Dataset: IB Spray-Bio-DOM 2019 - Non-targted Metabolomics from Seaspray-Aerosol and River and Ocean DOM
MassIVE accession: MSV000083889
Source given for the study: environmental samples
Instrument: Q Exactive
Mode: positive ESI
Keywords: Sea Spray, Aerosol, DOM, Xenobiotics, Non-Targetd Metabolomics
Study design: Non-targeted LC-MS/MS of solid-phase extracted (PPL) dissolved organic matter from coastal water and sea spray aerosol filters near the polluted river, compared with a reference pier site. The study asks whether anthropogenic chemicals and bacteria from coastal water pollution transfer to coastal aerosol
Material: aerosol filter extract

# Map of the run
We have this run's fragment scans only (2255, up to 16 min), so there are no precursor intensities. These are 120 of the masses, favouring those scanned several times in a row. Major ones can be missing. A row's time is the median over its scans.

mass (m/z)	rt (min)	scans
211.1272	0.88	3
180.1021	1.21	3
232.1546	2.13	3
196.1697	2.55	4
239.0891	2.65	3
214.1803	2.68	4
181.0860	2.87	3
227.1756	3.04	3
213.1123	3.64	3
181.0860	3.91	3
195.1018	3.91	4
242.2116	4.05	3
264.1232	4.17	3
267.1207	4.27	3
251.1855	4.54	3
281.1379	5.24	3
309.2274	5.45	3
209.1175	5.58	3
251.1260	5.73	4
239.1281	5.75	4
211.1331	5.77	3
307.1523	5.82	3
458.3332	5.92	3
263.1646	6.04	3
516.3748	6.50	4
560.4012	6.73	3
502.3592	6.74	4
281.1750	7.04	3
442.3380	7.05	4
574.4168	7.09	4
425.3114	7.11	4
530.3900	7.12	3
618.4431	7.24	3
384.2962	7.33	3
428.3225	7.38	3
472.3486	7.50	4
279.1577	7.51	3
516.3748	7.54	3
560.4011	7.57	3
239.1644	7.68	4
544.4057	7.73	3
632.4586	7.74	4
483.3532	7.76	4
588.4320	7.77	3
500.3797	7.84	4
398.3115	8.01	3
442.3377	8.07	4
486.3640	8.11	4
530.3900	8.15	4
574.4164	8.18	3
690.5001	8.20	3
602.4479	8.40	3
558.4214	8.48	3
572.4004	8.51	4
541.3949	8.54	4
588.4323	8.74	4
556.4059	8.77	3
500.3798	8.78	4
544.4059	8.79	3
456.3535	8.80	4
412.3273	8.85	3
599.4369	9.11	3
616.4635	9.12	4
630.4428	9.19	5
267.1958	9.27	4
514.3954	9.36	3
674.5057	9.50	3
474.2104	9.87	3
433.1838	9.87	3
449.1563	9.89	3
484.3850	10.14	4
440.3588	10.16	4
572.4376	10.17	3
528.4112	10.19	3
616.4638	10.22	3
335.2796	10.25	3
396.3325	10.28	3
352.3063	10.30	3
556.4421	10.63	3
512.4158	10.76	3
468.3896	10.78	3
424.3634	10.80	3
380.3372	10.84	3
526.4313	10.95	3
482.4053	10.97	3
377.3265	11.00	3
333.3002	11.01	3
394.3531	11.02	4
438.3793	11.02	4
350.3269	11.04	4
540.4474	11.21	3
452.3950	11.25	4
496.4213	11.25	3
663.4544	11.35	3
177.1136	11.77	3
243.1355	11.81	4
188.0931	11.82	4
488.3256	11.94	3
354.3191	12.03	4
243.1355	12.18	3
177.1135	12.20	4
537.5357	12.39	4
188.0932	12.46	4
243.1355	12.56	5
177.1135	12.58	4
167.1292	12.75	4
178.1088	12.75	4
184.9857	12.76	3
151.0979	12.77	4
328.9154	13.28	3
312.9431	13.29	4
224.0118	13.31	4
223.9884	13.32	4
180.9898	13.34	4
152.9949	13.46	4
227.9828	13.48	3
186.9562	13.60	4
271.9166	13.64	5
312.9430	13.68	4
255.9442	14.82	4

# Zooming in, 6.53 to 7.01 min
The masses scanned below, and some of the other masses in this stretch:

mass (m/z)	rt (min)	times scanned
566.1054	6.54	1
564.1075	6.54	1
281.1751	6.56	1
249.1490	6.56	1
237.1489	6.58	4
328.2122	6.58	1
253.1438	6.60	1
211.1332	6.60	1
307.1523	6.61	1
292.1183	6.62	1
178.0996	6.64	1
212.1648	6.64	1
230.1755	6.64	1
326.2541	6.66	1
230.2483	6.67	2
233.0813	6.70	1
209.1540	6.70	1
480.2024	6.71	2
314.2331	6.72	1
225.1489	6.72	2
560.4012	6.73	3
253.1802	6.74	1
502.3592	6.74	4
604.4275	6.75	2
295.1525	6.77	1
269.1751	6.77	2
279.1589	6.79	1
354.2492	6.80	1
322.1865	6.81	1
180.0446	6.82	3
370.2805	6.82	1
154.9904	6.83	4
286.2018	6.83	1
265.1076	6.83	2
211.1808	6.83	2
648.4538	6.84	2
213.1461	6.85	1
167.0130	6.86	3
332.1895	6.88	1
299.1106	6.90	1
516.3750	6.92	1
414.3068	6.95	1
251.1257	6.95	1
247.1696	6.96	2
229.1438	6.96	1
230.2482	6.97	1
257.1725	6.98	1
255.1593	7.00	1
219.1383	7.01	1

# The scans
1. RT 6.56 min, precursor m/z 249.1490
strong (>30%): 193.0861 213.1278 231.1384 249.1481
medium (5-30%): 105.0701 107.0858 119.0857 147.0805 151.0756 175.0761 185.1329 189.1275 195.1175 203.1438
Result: Composition C15H21O3+; not identified further. Confidence 1.00.
Peak formulas, by exact mass: 105.0701 = C8H9+ (C7H12O3 lost); 107.0858 = C8H11+ (C7H10O3 lost); 119.0857 = C9H11+ (C6H10O3 lost); 147.0805 = C10H11O+ (C5H10O2 lost); 151.0756 = C9H11O2+ (C6H10O lost); 175.0761 = C11H11O2+ (C4H10O lost); 185.1329 = C14H17+ (CH2O2 + H2O lost); 189.1275 = C13H17O+ (C2H4O2 lost); 193.0861 = C11H13O3+ (C4H8 lost); 195.1175 = C15H15+ (3 H2O lost); 203.1438 = C14H19O+ (CH2O2 lost); 213.1278 = C15H17O+ (2 H2O lost); 231.1384 = C15H19O2+ (H2O lost); 249.1481 = C15H21O3+ precursor

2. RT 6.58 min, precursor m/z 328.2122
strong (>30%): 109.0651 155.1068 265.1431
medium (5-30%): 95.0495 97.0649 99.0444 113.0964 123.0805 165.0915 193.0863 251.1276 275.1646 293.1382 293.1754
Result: C17H30NO5+; most likely C17H26O5 as [M+NH4]+. No structure assigned. Confidence 0.94.
Peak formulas, by exact mass: 95.0495 = C6H7O+; 97.0649 = C6H9O+; 99.0444 = C5H7O2+; 109.0651 = C7H9O+; 113.0964 = C7H13O+; 123.0805 = C8H11O+; 155.1068 = C9H15O2+ (C8H15NO3 lost); 165.0915 = C10H13O2+ (C7H17NO3 lost); 251.1276 = C14H19O4+; 265.1431 = C15H21O4+; 275.1646 = C17H23O3+ (2 H2O + NH3 lost); 293.1754 = C17H25O4+ (H2O + NH3 lost)

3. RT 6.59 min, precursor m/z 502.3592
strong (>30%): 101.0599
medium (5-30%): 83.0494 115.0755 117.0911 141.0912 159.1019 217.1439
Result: Ion formula probably C23H52NO10+. Confidence 0.72.
Peak formulas, by exact mass: 83.0494 = C5H7O+; 101.0599 = C5H9O2+; 115.0755 = C6H11O2+; 117.0911 = C6H13O2+; 141.0912 = C8H13O2+; 159.1019 = C8H15O3+; 217.1439 = C11H21O4+

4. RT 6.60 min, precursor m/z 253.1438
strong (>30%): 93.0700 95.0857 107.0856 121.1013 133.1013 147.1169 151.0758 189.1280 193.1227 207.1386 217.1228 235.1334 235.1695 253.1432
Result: Composition C14H21O4+; not identified further. Confidence 1.00.
Peak formulas, by exact mass: 93.0700 = C7H9+ (C7H12O4 lost); 95.0857 = C7H11+ (C7H10O4 lost); 107.0856 = C8H11+ (C6H10O4 lost); 121.1013 = C9H13+ (C5H8O4 lost); 133.1013 = C10H13+ (C4H8O4 lost); 147.1169 = C11H15+ (C3H6O4 lost); 151.0758 = C9H11O2+ (C5H10O2 lost); 189.1280 = C13H17O+ (CH2O2 + H2O lost); 193.1227 = C12H17O2+ (C2H4O2 lost); 207.1386 = C13H19O2+ (CH2O2 lost); 217.1228 = C14H17O2+ (2 H2O lost); 235.1334 = C14H19O3+ (H2O lost); 253.1432 = C14H21O4+ precursor

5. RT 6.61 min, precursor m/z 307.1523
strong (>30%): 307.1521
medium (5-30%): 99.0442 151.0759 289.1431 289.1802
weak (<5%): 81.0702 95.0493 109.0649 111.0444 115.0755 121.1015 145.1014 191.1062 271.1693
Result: Precursor loses H2O to 289.1431. Small ions: 151.0759 C9H11O2+, 145.1014 C11H13+, 121.1015 C9H13+, 115.0755 C6H11O2+, 111.0444 C6H7O2+, 109.0649 C7H9O+, 99.0442 C5H7O2+, 95.0493 C6H7O+, 81.0702 C6H9+.

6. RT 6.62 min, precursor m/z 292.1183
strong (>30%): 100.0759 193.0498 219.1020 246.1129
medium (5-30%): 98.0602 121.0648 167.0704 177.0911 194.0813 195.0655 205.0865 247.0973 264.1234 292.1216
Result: Composition C15H18NO5+; not identified further. Confidence 0.99.
Peak formulas, by exact mass: 98.0602 = C5H8NO+ (C10H10O4 lost); 100.0759 = C5H10NO+ (C10H8O4 lost); 121.0648 = C8H9O+ (C7H9NO4 lost); 167.0704 = C9H11O3+ (C6H7NO2 lost); 177.0911 = C11H13O2+ (C4H5NO3 lost); 193.0498 = C10H9O4+ (C5H9NO lost); 194.0813 = C10H12NO3+ (C5H6O2 lost); 195.0655 = C10H11O4+ (C5H7NO lost); 205.0865 = C12H13O3+ (C3H5NO2 lost); 219.1020 = C13H15O3+ (C2H3NO2 lost); 246.1129 = C14H16NO3+ (CH2O2 lost); 247.0973 = C14H15O4+ (CH3NO lost); 264.1234 = C14H18NO4+ (CO lost); 292.1216 = C15H18NO5+ precursor

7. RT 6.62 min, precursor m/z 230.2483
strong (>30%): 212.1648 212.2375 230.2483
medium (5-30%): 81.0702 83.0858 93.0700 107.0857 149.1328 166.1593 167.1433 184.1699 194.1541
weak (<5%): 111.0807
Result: C14H32NO+; most likely C14H31NO as [M+H]+. No structure assigned. Some main peaks are unassigned, so the spectrum may be mixed.

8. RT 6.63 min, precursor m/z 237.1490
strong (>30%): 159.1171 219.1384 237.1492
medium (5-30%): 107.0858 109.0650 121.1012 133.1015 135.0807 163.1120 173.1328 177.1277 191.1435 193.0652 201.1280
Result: C14H21O3+; most likely C14H20O3 as [M+H]+. No structure assigned. Confidence 0.87.
Peak formulas, by exact mass: 107.0858 = C8H11+ (C6H10O3 lost); 109.0650 = C7H9O+ (C7H12O2 lost); 121.1012 = C9H13+ (C5H8O3 lost); 133.1015 = C10H13+ (C4H8O3 lost); 135.0807 = C9H11O+ (C5H10O2 lost); 159.1171 = C12H15+ (C2H6O3 lost); 163.1120 = C11H15O+ (C3H6O2 lost); 173.1328 = C13H17+ (CH2O2 + H2O lost); 177.1277 = C12H17O+ (C2H4O2 lost); 191.1435 = C13H19O+ (CH2O2 lost); 201.1280 = C14H17O+ (2 H2O lost); 219.1384 = C14H19O2+ (H2O lost); 237.1492 = C14H21O3+ precursor

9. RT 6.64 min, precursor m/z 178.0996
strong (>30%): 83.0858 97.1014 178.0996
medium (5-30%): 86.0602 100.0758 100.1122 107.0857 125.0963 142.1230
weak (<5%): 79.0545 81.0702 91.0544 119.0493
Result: Tentatively 8-chlorooctanamide, NC(=O)CCCCCCCCl (C8H16ClNO, [M+H]+). Confidence 0.64. Class: Fatty Acyls.
Chance of each structure for C8H16ClNO [M+H]+: 8-chlorooctanamide, NC(=O)CCCCCCCCl 0.64; something else 0.36
Peak formulas, by exact mass: 79.0545 = C6H7+; 81.0702 = C6H9+; 83.0858 = C6H11+ (C2H6ClNO lost); 86.0602 = C4H8NO+ (C4H9Cl lost); 97.1014 = C7H13+ (CH4ClNO lost); 100.0758 = C5H10NO+ (C3H7Cl lost); 100.1122 = C6H14N+ (C2H3ClO lost); 142.1230 = C8H16NO+ (HCl lost); 178.0996 = C8H17ClNO+ precursor

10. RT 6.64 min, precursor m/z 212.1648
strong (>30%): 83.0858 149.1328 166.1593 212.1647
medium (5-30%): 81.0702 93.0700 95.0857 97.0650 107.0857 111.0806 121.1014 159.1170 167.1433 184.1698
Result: Composition C12H22NO2+; not identified further. Confidence 1.00.
Peak formulas, by exact mass: 81.0702 = C6H9+ (C6H13NO2 lost); 83.0858 = C6H11+ (C6H11NO2 lost); 93.0700 = C7H9+ (C5H13NO2 lost); 95.0857 = C7H11+ (C5H11NO2 lost); 97.0650 = C6H9O+ (C6H13NO lost); 107.0857 = C8H11+ (C4H11NO2 lost); 111.0806 = C7H11O+ (C5H11NO lost); 121.1014 = C9H13+ (C3H9NO2 lost); 149.1328 = C11H17+ (CH5NO2 lost); 159.1170 = C12H15+ (2 H2O + NH3 lost); 166.1593 = C11H20N+ (CH2O2 lost); 167.1433 = C11H19O+ (CH3NO lost); 184.1698 = C11H22NO+ (CO lost); 212.1647 = C12H22NO2+ precursor

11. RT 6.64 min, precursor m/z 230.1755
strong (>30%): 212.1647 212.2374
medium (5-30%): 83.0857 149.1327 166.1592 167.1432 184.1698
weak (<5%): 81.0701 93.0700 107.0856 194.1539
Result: C12H24NO3+; most likely C12H23NO3 as [M+H]+. No structure assigned. Confidence 0.98. Class: Fatty Acyls.
Chance of each structure for C12H23NO3 [M+H]+: 12-amino-12-oxododecanoic acid, NC(=O)CCCCCCCCCCC(=O)O (in silico) 0.21; something else 0.79
Peak formulas, by exact mass: 81.0701 = C6H9+ (C6H15NO3 lost); 83.0857 = C6H11+ (C6H13NO3 lost); 93.0700 = C7H9+; 107.0856 = C8H11+; 149.1327 = C11H17+; 166.1592 = C11H20N+ (CH2O2 + H2O lost); 167.1432 = C11H19O+ (CH5NO2 lost); 184.1698 = C11H22NO+ (CH2O2 lost); 194.1539 = C12H20NO+ (2 H2O lost); 212.1647 = C12H22NO2+ (H2O lost)

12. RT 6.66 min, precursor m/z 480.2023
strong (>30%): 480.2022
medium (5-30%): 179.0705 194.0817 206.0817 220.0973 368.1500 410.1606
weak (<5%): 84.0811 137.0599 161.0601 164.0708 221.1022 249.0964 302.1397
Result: Ion formula probably C22H35NNaO7S+. Another ion of the same compound would help confirm this. Confidence 0.67.
Peak formulas, by exact mass: 84.0811 = C5H10N+; 137.0599 = C8H9O2+; 161.0601 = C10H9O2+; 164.0708 = C9H10NO2+; 179.0705 = C10H11O3+; 194.0817 = C10H12NO3+; 206.0817 = C11H12NO3+; 220.0973 = C12H14NO3+; 249.0964 = C10H17O7+; 302.1397 = C12H25NNaO4S+ (C10H10O3 lost); 368.1500 = C16H27NNaO5S+ (C6H8O2 lost); 410.1606 = C18H29NNaO6S+ (C4H6O lost); 480.2022 = C22H35NNaO7S+ precursor

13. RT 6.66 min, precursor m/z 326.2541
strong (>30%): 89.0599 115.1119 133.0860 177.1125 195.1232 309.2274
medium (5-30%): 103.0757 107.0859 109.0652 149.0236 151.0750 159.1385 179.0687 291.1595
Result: C15H36NO6+; most likely C15H32O6 as [M+NH4]+. No structure assigned. Confidence 0.96. Class: Organooxygen compounds.
Chance of each structure for C15H32O6 [M+NH4]+: CCCCOCC(C)OCCOCCOCCOCCO 0.25; CCCCOCCCOCCOCCOCCOCCO (in silico) 0.09; something else 0.66
Peak formulas, by exact mass: 89.0599 = C4H9O2+; 103.0757 = C5H11O2+; 107.0859 = C8H11+; 109.0652 = C7H9O+; 115.1119 = C7H15O+; 133.0860 = C6H13O3+; 151.0750 = C9H11O2+; 159.1385 = C9H19O2+; 177.1125 = C8H17O4+; 195.1232 = C8H19O5+ (C7H17NO lost); 309.2274 = C15H33O6+ (NH3 lost)

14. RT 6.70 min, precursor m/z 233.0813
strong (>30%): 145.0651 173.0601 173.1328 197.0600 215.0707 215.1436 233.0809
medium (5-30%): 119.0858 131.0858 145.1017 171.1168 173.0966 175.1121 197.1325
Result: Composition C13H13O4+; not identified further. Confidence 1.00.
Peak formulas, by exact mass: 119.0858 = C9H11+ (C4H2O4 lost); 131.0858 = C10H11+ (C3H2O4 lost); 145.0651 = C10H9O+ (C3H4O3 lost); 145.1017 = C11H13+ (C2O4 lost); 173.0601 = C11H9O2+ (C2H4O2 lost); 197.0600 = C13H9O2+ (2 H2O lost); 215.0707 = C13H11O3+ (H2O lost); 233.0809 = C13H13O4+ precursor

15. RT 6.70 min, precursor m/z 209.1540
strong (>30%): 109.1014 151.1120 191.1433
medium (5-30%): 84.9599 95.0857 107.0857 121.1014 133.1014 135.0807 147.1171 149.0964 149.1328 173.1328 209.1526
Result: Composition C13H21O2+; not identified further. Confidence 1.00.
Peak formulas, by exact mass: 95.0857 = C7H11+ (C6H10O2 lost); 107.0857 = C8H11+ (C5H10O2 lost); 109.1014 = C8H13+ (C5H8O2 lost); 121.1014 = C9H13+ (C4H8O2 lost); 133.1014 = C10H13+ (C3H8O2 lost); 135.0807 = C9H11O+ (C4H10O lost); 147.1171 = C11H15+ (C2H6O2 lost); 149.0964 = C10H13O+ (C3H8O lost); 149.1328 = C11H17+ (C2H4O2 lost); 151.1120 = C10H15O+ (C3H6O lost); 173.1328 = C13H17+ (2 H2O lost); 191.1433 = C13H19O+ (H2O lost); 209.1526 = C13H21O2+ precursor

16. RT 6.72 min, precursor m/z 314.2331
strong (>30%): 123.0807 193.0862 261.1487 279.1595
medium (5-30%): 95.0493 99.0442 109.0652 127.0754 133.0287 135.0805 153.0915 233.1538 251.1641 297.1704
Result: C17H32NO4+; most likely C17H28O4 as [M+NH4]+. No structure assigned. Confidence 0.78.
Peak formulas, by exact mass: 95.0493 = C6H7O+; 99.0442 = C5H7O2+; 109.0652 = C7H9O+; 123.0807 = C8H11O+ (C9H21NO3 lost); 127.0754 = C7H11O2+ (C10H21NO2 lost); 133.0287 = C8H5O2+; 135.0805 = C9H11O+; 153.0915 = C9H13O2+ (C8H19NO2 lost); 233.1538 = C15H21O2+; 251.1641 = C15H23O3+

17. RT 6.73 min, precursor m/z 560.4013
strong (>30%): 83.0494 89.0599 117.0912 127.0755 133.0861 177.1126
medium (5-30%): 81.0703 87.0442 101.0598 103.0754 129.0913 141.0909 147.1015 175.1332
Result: C26H58NO11+; most likely C26H54O11 as [M+NH4]+. No structure assigned. Confidence 0.98. Class: Organooxygen compounds.
Peak formulas, by exact mass: 81.0703 = C6H9+; 83.0494 = C5H7O+; 87.0442 = C4H7O2+; 89.0599 = C4H9O2+; 101.0598 = C5H9O2+; 103.0754 = C5H11O2+; 117.0912 = C6H13O2+; 127.0755 = C7H11O2+; 129.0913 = C7H13O2+; 133.0861 = C6H13O3+; 141.0909 = C8H13O2+; 147.1015 = C7H15O3+; 175.1332 = C9H19O3+; 177.1126 = C8H17O4+

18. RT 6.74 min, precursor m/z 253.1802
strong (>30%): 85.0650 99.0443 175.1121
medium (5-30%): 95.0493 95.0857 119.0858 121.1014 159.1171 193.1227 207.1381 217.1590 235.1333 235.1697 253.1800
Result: C15H25O3+; most likely C15H24O3 as [M+H]+. No structure assigned. Confidence 0.79.
Peak formulas, by exact mass: 85.0650 = C5H9O+ (C10H16O2 lost); 95.0493 = C6H7O+ (C9H18O2 lost); 95.0857 = C7H11+ (C8H14O3 lost); 99.0443 = C5H7O2+ (C10H18O lost); 119.0858 = C9H11+ (C6H14O3 lost); 121.1014 = C9H13+ (C6H12O3 lost); 159.1171 = C12H15+; 175.1121 = C12H15O+; 193.1227 = C12H17O2+ (C3H8O lost); 207.1381 = C13H19O2+ (C2H6O lost); 217.1590 = C15H21O+ (2 H2O lost); 235.1697 = C15H23O2+ (H2O lost); 253.1800 = C15H25O3+ precursor

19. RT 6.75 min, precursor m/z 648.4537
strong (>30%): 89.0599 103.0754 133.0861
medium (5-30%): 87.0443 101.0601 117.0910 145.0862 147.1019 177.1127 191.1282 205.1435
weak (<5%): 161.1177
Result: C30H66NO13+; most likely C30H62O13 as [M+NH4]+. No structure assigned. Confidence 0.88. Class: Organooxygen compounds.
Peak formulas, by exact mass: 87.0443 = C4H7O2+; 89.0599 = C4H9O2+; 101.0601 = C5H9O2+; 103.0754 = C5H11O2+; 117.0910 = C6H13O2+; 133.0861 = C6H13O3+; 145.0862 = C7H13O3+; 147.1019 = C7H15O3+; 161.1177 = C8H17O3+; 177.1127 = C8H17O4+; 191.1282 = C9H19O4+; 205.1435 = C10H21O4+

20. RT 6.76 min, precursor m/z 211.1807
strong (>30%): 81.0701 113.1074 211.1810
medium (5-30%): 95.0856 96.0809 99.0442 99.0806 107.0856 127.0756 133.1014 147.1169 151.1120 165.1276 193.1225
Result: Ion formula probably C12H23N2O+. This spectrum alone may not be enough to confirm it. Confidence 0.78.
Chance of each structure for C12H22N2O [M+H]+: N-(5-cyanopentyl)hexanamide, CCCCCC(=O)NCCCCCC#N 0.20; CC(C)(C)CC(=O)N1CCC2CNCC21 0.04; something else 0.76
Peak formulas, by exact mass: 81.0701 = C6H9+ (C6H14N2O lost); 95.0856 = C7H11+ (C5H12N2O lost); 96.0809 = C6H10N+ (C6H13NO lost); 99.0806 = C6H11O+ (C6H12N2 lost); 107.0856 = C8H11+ (C4H12N2O lost); 113.1074 = C6H13N2+ (C6H10O lost); 133.1014 = C10H13+; 147.1169 = C11H15+; 151.1120 = C10H15O+ (C2H8N2 lost); 165.1276 = C11H17O+ (CH6N2 lost); 211.1810 = C12H23N2O+ precursor

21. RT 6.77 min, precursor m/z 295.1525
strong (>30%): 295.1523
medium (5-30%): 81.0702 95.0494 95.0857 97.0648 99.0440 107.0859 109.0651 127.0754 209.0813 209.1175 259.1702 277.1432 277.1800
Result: Ion formula probably C14H24NaO5+. Another ion of the same compound would help confirm this. Confidence 0.82.
Peak formulas, by exact mass: 81.0702 = C6H9+; 95.0494 = C6H7O+; 95.0857 = C7H11+; 97.0648 = C6H9O+ (C8H15NaO4 lost); 99.0440 = C5H7O2+ (C9H17NaO3 lost); 107.0859 = C8H11+ (C6H13NaO5 lost); 109.0651 = C7H9O+ (C7H15NaO4 lost); 127.0754 = C7H11O2+ (C7H13NaO3 lost); 209.1175 = C12H17O3+; 295.1523 = C14H24NaO5+ precursor

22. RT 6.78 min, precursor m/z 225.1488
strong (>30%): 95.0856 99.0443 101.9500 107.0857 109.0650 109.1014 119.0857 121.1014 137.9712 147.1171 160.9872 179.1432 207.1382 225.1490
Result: C13H21O3+; most likely C13H20O3 as [M+H]+. No structure assigned. Confidence 0.84.
Peak formulas, by exact mass: 95.0856 = C7H11+ (C6H10O3 lost); 99.0443 = C5H7O2+ (C8H14O lost); 107.0857 = C8H11+ (C5H10O3 lost); 109.0650 = C7H9O+ (C6H12O2 lost); 109.1014 = C8H13+ (C5H8O3 lost); 119.0857 = C9H11+ (C4H10O3 lost); 121.1014 = C9H13+ (C4H8O3 lost); 147.1171 = C11H15+ (C2H6O3 lost); 179.1432 = C12H19O+ (CH2O2 lost); 207.1382 = C13H19O2+ (H2O lost); 225.1490 = C13H21O3+ precursor

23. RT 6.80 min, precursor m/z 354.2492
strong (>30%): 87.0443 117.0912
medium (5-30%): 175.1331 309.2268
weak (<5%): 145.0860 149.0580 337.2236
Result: C16H36NO7+; most likely C16H32O7 as [M+NH4]+. No structure assigned. Confidence 0.95.
Chance of each structure for C16H32O7 [M+NH4]+: CC(O)COC(C)COC(C)COC(C)COC(C)COC=O (in silico) 0.08; O=COCCCOCCCOCCCOCCCOCCCO (in silico) 0.06; something else 0.86
Peak formulas, by exact mass: 87.0443 = C4H7O2+; 117.0912 = C6H13O2+; 145.0860 = C7H13O3+; 175.1331 = C9H19O3+ (C7H17NO4 lost); 309.2268 = C15H33O6+ (CH3NO lost)

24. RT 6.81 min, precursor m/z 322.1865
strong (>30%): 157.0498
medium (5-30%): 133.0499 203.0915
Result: C14H28NO7+; most likely C14H24O7 as [M+NH4]+. No structure assigned. This scan alone may not settle the call. Confidence 0.79.
Peak formulas, by exact mass: 133.0499 = C5H9O4+ (C9H19NO3 lost); 157.0498 = C7H9O4+; 203.0915 = C9H15O5+ (C5H13NO2 lost)

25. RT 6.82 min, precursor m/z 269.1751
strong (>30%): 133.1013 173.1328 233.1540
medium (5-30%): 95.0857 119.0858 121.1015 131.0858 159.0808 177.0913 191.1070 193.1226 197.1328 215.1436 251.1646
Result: Composition C15H25O4+; not identified further. Confidence 1.00.
Peak formulas, by exact mass: 95.0857 = C7H11+ (C8H14O4 lost); 119.0858 = C9H11+ (C6H14O4 lost); 121.1015 = C9H13+ (C6H12O4 lost); 131.0858 = C10H11+; 133.1013 = C10H13+ (C5H12O4 lost); 173.1328 = C13H17+; 191.1070 = C12H15O2+; 193.1226 = C12H17O2+ (C3H8O2 lost); 197.1328 = C15H17+; 215.1436 = C15H19O+ (3 H2O lost); 233.1540 = C15H21O2+ (2 H2O lost); 251.1646 = C15H23O3+ (H2O lost)

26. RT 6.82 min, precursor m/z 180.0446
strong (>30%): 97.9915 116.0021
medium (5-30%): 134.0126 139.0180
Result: Likely calcium adduct ion: CaC6H10N3O+. Confidence 0.79.

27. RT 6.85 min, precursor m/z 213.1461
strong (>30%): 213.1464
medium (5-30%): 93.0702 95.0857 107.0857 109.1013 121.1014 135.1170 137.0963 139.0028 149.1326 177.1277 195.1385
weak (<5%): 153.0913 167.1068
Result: Ion formula probably C10H22NaO3+. Another ion of the same compound would help confirm this.

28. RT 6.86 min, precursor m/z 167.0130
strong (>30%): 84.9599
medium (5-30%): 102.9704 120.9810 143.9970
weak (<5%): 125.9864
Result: Likely inorganic or metal-containing ion. Confidence 0.80.

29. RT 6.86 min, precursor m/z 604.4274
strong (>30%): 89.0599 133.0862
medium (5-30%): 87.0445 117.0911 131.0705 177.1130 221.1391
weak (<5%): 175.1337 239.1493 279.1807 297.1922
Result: C28H62NO12+; most likely C28H58O12 as [M+NH4]+. No structure assigned. Confidence 0.92. Class: Organooxygen compounds.
Chance of each structure for C28H58O12 [M+NH4]+: CC(CO)OCC(C)OCC(C)OCC(C)OCC(C)OCC(C)OCCOCCOCCOCCOCCO (in silico) 0.09; CC(O)COC(C)COC(C)COC(C)COC(C)COC(C)COCCOCCOCCOCCOCCO (in silico) 0.04; something else 0.87
Peak formulas, by exact mass: 87.0445 = C4H7O2+; 89.0599 = C4H9O2+; 117.0911 = C6H13O2+; 131.0705 = C6H11O3+; 133.0862 = C6H13O3+; 175.1337 = C9H19O3+; 177.1130 = C8H17O4+; 221.1391 = C10H21O5+; 239.1493 = C10H23O6+; 279.1807 = C13H27O6+; 297.1922 = C13H29O7+

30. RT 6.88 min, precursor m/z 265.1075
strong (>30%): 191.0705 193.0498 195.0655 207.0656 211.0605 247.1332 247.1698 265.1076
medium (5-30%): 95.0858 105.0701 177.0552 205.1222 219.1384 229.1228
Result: Composition C14H17O5+; not identified further. Confidence 0.99.
Peak formulas, by exact mass: 95.0858 = C7H11+ (C7H6O5 lost); 105.0701 = C8H9+ (C6H8O5 lost); 177.0552 = C10H9O3+ (C4H8O2 lost); 191.0705 = C11H11O3+ (C3H6O2 lost); 193.0498 = C10H9O4+ (C4H8O lost); 195.0655 = C10H11O4+ (C4H6O lost); 207.0656 = C11H11O4+ (C3H6O lost); 211.0605 = C10H11O5+ (C4H6 lost); 265.1076 = C14H17O5+ precursor

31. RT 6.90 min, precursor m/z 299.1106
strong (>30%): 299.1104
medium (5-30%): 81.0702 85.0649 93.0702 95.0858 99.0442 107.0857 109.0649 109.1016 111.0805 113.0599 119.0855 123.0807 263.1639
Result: Ion formula probably C12H20NaO7+. Confidence 0.87.
Peak formulas, by exact mass: 81.0702 = C6H9+; 85.0649 = C5H9O+; 93.0702 = C7H9+; 95.0858 = C7H11+; 99.0442 = C5H7O2+; 107.0857 = C8H11+ (C4H9NaO7 lost); 109.0649 = C7H9O+ (C5H11NaO6 lost); 109.1016 = C8H13+ (C4H7NaO7 lost); 111.0805 = C7H11O+ (C5H9NaO6 lost); 113.0599 = C6H9O2+ (C6H11NaO5 lost); 119.0855 = C9H11+; 123.0807 = C8H11O+ (C4H9NaO6 lost); 299.1104 = C12H20NaO7+ precursor

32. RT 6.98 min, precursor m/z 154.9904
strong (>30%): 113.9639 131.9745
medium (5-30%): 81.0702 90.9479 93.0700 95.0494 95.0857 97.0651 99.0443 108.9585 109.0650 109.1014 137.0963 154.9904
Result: Likely iron adduct ion: FeC4H7N2O+. Confidence 0.92.

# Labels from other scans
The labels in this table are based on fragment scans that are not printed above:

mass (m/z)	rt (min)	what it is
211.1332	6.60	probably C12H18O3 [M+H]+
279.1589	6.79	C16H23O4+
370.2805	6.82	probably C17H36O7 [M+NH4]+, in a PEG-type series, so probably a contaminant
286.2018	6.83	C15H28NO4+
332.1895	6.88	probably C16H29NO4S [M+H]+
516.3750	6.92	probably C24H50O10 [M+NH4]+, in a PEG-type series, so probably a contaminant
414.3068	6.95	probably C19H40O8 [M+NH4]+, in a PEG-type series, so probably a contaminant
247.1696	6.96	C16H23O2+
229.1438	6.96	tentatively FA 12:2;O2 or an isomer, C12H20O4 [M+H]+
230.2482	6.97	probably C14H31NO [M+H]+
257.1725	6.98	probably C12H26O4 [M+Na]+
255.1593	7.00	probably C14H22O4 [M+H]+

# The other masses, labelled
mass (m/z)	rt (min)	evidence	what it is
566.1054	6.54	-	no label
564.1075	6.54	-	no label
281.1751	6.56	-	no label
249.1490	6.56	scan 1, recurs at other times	C15H21O3+ (perhaps background, or a peak's tail)
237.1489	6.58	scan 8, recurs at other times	probably C14H20O3 [M+H]+ (perhaps background, or a peak's tail)
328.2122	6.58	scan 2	probably C17H26O5 [M+NH4]+
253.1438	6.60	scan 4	C14H21O4+
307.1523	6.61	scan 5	no label
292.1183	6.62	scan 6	C15H18NO5+
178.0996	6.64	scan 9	tentatively 8-chlorooctanamide, C8H16ClNO [M+H]+
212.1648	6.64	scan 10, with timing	probably [M+H-H2O]+ of the molecule that gives 230.1755 (C12H23NO3)
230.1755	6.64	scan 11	probably C12H23NO3 [M+H]+
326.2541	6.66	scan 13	probably C15H32O6 [M+NH4]+, in a PEG-type series, so probably a contaminant
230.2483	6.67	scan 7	probably C14H31NO [M+H]+ (the spectrum may be mixed)
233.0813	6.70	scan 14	C13H13O4+
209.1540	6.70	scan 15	C13H21O2+
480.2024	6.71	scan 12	tentatively C22H35NNaO7S+
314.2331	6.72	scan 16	probably C17H28O4 [M+NH4]+
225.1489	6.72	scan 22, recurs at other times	probably C13H20O3 [M+H]+ (perhaps background, or a peak's tail)
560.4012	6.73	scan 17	probably C26H54O11 [M+NH4]+, in a PEG-type series, so probably a contaminant
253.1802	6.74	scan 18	probably C15H24O3 [M+H]+
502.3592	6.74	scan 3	tentatively C23H52NO10+, in a PEG-type series, so probably a contaminant
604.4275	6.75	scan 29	probably C28H58O12 [M+NH4]+, in a PEG-type series, so probably a contaminant
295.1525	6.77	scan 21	tentatively C14H24NaO5+
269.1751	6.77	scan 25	C15H25O4+
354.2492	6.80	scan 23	probably C16H32O7 [M+NH4]+
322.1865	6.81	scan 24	probably C14H24O7 [M+NH4]+
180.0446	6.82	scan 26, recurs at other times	probably a calcium adduct ion (perhaps background, or a peak's tail)
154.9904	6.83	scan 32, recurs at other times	probably an iron adduct ion (perhaps background, or a peak's tail)
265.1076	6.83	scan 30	C14H17O5+
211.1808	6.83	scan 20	tentatively C12H23N2O+
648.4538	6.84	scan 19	probably C30H62O13 [M+NH4]+, in a PEG-type series, so probably a contaminant
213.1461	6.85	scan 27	tentatively C10H22NaO3+
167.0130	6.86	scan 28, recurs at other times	probably an inorganic or metal-containing ion (perhaps background, or a peak's tail)
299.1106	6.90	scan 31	tentatively C12H20NaO7+
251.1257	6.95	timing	probably [M+Na]+ of the molecule that gives 229.1438 (tentatively FA 12:2;O2 or an isomer)
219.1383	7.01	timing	probably [M+H-2H2O]+ of the molecule that gives 255.1593 (C14H22O4)

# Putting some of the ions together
- At 6.64 min, 2 masses probably come from one molecule, C12H23NO3: 230.1755 [M+H]+ and 212.1648 [M+H-H2O]+.
- At 6.96 min, 2 masses probably come from one molecule, tentatively FA 12:2;O2 or an isomer (C12H20O4): 229.1438 [M+H]+ and 251.1257 [M+Na]+.
- At 7.00 min, 2 masses probably come from one molecule, C14H22O4: 255.1593 [M+H]+ and 219.1383 [M+H-2H2O]+.